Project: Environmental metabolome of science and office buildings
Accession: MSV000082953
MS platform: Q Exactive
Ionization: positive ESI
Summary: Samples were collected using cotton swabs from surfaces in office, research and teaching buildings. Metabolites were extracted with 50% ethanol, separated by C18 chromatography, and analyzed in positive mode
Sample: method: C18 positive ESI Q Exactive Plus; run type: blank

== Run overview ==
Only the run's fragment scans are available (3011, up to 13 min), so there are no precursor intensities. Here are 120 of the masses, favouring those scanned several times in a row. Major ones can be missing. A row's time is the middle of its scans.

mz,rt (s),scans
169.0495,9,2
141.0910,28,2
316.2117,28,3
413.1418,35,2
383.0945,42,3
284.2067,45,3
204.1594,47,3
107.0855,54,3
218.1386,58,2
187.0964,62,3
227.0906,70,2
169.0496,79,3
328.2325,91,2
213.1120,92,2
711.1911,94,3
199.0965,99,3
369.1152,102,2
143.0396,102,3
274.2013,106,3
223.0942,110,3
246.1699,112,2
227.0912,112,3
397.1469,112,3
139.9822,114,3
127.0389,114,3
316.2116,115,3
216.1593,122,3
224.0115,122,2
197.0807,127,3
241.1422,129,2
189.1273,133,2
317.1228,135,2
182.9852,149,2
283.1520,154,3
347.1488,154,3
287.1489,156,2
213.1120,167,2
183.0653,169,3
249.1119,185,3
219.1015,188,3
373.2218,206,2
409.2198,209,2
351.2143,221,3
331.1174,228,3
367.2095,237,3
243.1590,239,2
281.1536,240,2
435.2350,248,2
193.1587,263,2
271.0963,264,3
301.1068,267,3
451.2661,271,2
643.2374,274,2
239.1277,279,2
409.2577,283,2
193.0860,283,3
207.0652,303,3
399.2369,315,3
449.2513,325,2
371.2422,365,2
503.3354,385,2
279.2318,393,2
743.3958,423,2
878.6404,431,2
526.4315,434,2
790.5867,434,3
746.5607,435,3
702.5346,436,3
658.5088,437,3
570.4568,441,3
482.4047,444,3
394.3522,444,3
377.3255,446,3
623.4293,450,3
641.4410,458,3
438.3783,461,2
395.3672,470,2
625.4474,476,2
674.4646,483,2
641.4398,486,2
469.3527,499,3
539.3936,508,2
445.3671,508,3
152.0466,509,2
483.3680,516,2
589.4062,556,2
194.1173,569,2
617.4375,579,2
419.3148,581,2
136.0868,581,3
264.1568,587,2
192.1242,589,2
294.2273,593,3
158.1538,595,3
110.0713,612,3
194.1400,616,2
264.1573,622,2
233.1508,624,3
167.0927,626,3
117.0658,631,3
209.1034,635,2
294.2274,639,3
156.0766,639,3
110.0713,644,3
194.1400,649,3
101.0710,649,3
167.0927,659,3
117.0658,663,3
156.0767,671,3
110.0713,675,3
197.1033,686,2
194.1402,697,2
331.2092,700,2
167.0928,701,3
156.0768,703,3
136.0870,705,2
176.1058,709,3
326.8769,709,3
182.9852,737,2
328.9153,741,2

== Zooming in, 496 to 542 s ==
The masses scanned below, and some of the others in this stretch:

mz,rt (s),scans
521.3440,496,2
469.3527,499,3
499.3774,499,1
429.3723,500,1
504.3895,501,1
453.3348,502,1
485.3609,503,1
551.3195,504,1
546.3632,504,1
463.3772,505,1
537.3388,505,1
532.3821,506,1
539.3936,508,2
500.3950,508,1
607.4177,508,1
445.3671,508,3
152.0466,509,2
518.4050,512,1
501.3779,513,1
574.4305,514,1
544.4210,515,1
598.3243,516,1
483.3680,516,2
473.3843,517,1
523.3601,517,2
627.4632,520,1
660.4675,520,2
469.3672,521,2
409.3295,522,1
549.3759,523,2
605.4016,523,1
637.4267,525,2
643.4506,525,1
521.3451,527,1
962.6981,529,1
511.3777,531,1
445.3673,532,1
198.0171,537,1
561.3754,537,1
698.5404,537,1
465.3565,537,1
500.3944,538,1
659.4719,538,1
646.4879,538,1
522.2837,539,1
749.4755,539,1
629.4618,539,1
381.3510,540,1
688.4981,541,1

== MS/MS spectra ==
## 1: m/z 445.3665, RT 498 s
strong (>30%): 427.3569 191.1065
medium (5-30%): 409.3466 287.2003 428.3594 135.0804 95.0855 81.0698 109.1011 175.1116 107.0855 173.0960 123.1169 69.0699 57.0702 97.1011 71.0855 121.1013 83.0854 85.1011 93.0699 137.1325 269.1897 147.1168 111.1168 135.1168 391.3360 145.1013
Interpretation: Fragment formulas: 427.3569 C29H47O2+, 409.3466 C29H45O+, 287.2003 C19H27O2+, 191.1065 C12H15O2+, 135.0804 C9H11O+, 95.0855 C7H11+. Likely formula C29H48O3 ([M+H]+, ion C29H49O3+). Class: Steroids and steroid derivatives.

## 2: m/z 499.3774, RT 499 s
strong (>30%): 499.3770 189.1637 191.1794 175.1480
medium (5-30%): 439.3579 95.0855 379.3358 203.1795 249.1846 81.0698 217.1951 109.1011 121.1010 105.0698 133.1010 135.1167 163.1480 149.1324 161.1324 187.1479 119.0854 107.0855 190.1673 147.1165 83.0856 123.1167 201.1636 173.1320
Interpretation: Peaks explained: 439.3579 C30H47O2+, 379.3358 C28H43+, 191.1794 C14H23+, 189.1637 C14H21+, 175.1480 C13H19+, 95.0855 C7H11+. The ion is C32H51O4+. Class: Prenol lipids.

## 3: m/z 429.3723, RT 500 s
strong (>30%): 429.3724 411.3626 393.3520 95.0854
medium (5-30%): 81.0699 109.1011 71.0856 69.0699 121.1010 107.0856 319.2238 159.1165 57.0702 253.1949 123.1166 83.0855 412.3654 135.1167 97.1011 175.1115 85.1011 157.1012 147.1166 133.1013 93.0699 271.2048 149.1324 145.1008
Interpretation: Assigned ions: 411.3626 C29H47O+, 393.3520 C29H45+. Likely formula C29H48O2 ([M+H]+, ion C29H49O2+). Class: Steroids and steroid derivatives.
Candidates for C29H48O2 [M+H]+, with the chance of each:
  0.12 CCC(CCC(C)C1CCC2C3C(=O)C=C4CC(O)CCC4(C)C3CCC12C)C(C)C
  0.10 6alpha-hydroxystigmast-4-en-3-one, CCC(CCC(C)C1CCC2C3CC(O)C4=CC(=O)CCC4(C)C3CCC12C)C(C)C
  0.05 CCC(CCC(C)C1CCC2C3C(C=O)=C4CC(O)CCC4(C)C3CCC12C)C(C)C
  0.73 none of these

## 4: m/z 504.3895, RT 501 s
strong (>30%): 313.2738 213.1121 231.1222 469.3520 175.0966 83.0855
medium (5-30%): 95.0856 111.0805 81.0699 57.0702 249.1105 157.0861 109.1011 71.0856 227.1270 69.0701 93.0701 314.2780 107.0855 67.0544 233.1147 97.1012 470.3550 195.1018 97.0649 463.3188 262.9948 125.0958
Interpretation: Likely formula C27H50O7 ([M+NH4]+, ion C27H54NO7+). Class: Glycerolipids.

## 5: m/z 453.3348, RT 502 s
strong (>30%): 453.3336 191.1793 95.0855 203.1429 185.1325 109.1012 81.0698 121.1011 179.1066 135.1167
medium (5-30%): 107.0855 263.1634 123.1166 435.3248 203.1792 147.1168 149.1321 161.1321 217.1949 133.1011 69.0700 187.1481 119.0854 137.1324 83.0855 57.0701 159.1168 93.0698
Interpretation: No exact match. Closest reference: Ursolic acid, CC1CCC2(C(=O)O)CCC3(C)C(=CCC4C5(C)CCC(O)C(C)(C)C5CCC43C)C2C1C ([M+H-H2O]+ 439.3571), shifted by +13.9793 (+O -H2). Ion formula C30H45O3+. The link is tentative.

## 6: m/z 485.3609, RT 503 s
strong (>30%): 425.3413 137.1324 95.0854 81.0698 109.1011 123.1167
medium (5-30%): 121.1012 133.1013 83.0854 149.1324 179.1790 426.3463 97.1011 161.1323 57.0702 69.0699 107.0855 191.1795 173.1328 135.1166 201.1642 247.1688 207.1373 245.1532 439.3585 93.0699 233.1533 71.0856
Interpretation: Assigned product ions: 425.3413 C29H45O2+, 137.1324 C10H17+, 95.0854 C7H11+, 81.0698 C6H9+. The ion is C31H49O4+. Class: Prenol lipids.

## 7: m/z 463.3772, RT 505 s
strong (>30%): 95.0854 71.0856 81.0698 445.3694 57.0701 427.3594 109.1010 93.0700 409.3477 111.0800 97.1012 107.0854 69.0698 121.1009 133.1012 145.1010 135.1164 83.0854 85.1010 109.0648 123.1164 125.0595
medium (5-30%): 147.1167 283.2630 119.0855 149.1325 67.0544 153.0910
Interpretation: Ion formula probably C29H51O4+.

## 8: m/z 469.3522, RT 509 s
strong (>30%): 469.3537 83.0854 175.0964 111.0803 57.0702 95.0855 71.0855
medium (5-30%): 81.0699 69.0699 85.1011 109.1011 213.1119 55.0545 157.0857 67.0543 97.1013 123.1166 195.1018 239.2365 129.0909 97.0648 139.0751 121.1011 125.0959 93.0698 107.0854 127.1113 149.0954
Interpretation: Elutes with scan 4, and the two masses fit one molecule, C27H50O7, as [M+NH4]+ there and [M+H-H2O]+ here. So this ion is probably C27H49O6+.

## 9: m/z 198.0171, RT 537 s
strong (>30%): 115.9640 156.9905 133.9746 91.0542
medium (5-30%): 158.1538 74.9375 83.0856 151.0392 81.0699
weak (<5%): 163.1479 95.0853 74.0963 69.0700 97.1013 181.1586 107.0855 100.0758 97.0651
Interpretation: No confident formula. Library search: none.

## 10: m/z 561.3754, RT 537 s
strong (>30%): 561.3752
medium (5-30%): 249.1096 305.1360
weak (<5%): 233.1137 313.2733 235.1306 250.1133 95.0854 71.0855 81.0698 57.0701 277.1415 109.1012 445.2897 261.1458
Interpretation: Ion formula probably C31H54NaO7+.

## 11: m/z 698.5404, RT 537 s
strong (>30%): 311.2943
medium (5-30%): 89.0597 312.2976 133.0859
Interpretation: Likely CCCCCCCCCCCCCCCCCC(=O)OCCOCCOCCOCCOCCOCCOCCOCCOCCO or a close isomer (C36H72O11, [M+NH4]+).

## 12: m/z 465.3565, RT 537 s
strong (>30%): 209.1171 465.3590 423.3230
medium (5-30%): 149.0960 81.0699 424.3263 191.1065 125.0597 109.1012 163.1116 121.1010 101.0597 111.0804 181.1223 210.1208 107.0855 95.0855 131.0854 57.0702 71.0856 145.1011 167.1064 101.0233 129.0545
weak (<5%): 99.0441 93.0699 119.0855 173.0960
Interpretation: By mass alone: 163.1116 C11H15O+, 149.0960 C10H13O+, 125.0597 C7H9O2+, 109.1012 C8H13+, 81.0699 C6H9+. No confident formula. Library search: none.

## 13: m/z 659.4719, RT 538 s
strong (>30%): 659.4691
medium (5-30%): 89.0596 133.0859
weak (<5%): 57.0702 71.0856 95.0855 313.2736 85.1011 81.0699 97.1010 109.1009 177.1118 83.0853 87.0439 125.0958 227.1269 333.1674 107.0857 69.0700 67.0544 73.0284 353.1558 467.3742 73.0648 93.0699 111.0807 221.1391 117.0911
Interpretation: Ion formula probably C34H68NaO10+. This ion alone may not settle the call.

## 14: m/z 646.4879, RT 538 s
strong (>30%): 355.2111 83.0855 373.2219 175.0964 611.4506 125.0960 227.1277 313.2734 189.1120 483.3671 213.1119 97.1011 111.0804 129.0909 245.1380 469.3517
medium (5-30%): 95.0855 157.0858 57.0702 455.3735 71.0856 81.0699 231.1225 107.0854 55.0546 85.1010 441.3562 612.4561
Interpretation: Mass differences fit H2O + NH3 to 611.4506. Ion formula probably C35H68NO9+.

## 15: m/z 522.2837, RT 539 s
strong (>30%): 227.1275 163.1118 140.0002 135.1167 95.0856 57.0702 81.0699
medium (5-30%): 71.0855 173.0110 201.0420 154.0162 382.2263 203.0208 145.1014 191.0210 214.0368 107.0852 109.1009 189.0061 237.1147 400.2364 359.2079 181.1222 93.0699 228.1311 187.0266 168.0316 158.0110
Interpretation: By mass alone: 163.1118 C11H15O+, 135.1167 C10H15+, 95.0856 C7H11+, 81.0699 C6H9+, 57.0702 C4H9+. No confident formula. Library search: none.

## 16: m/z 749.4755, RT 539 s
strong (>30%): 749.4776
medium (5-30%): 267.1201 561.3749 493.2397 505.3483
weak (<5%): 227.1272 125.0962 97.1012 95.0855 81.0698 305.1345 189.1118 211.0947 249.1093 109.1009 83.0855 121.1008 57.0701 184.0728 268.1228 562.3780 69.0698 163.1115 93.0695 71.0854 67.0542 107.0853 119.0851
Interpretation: By mass alone: 109.1009 C8H13+, 97.1012 C7H13+, 95.0855 C7H11+, 83.0855 C6H11+, 81.0698 C6H9+. No confident formula. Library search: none.

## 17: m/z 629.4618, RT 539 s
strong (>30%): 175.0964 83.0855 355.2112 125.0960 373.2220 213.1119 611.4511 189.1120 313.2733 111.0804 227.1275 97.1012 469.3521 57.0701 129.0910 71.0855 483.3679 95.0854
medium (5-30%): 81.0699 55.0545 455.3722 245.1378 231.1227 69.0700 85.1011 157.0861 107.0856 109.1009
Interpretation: Mass differences fit H2O to 611.4511. Assigned product ions: 175.0964 C8H15O4+, 83.0855 C6H11+. Ion formula probably C35H65O9+.

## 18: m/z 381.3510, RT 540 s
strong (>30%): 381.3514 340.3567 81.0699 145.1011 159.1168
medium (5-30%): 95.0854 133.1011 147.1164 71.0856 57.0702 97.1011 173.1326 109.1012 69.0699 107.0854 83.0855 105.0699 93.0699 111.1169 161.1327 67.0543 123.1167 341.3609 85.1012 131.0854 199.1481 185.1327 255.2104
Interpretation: Likely formula C28H48O2 ([M+H-2H2O]+, ion C28H45+). Class: Steroids and steroid derivatives.
Candidates for C28H48O2 [M+H-2H2O]+, with the chance of each:
  0.10 CC(C)C(C)CCC(C)C1CCC2C3C(O)C=C4CC(O)CCC4(C)C3CCC12C
  0.90 none of these

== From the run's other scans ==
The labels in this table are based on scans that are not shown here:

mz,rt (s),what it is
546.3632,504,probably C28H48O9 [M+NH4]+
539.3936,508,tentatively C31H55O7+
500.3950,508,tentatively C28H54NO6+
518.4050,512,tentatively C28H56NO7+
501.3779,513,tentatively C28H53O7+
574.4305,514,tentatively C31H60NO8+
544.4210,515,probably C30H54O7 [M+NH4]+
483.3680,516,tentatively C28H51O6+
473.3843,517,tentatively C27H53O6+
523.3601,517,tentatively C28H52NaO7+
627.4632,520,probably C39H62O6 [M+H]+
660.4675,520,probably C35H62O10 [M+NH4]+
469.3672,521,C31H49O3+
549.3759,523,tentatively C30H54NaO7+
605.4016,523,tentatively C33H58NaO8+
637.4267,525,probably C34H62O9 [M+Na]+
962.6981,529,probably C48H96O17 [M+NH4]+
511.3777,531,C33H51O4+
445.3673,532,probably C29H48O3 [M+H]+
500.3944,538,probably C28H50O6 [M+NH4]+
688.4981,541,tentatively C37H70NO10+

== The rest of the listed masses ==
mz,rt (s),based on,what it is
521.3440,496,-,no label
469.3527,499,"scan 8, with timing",probably [M+H-H2O]+ of the molecule that gives 504.3895 (C27H50O7)
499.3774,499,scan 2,C32H51O4+
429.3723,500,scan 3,probably C29H48O2 [M+H]+
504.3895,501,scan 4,probably C27H50O7 [M+NH4]+
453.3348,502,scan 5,C30H45O3+
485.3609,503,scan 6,C31H49O4+
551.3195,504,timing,probably [M+Na]+ of the molecule that gives 546.3632 (C28H48O9)
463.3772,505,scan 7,tentatively C29H51O4+
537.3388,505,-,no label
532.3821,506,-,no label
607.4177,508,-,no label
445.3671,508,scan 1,probably C29H48O3 [M+H]+
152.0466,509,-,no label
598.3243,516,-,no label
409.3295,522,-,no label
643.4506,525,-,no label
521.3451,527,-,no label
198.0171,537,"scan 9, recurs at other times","no label (perhaps background, or a peak's tail)"
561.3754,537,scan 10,tentatively C31H54NaO7+
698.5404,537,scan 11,"likely CCCCCCCCCCCCCCCCCC(=O)OCCOCCOCCOCCOCCOCCOCCOCCOCCO or an isomer, C36H72O11 [M+NH4]+, usually a lab contaminant"
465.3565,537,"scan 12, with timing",probably [M+H-H2O]+ of the molecule that gives 500.3944 (C28H50O6)
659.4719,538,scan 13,tentatively C34H68NaO10+
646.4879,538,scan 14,tentatively C35H68NO9+
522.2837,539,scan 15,no label
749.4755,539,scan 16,no label
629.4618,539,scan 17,tentatively C35H65O9+
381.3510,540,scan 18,probably C28H48O2 [M+H-2H2O]+

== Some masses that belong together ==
- At 501 s, 2 masses probably come from one molecule, C27H50O7: 504.3895 [M+NH4]+ and 469.3527 [M+H-H2O]+.
- At 504 s, 2 masses probably come from one molecule, C28H48O9: 546.3632 [M+NH4]+ and 551.3195 [M+Na]+.
- At 538 s, 2 masses probably come from one molecule, C28H50O6: 500.3944 [M+NH4]+ and 465.3565 [M+H-H2O]+.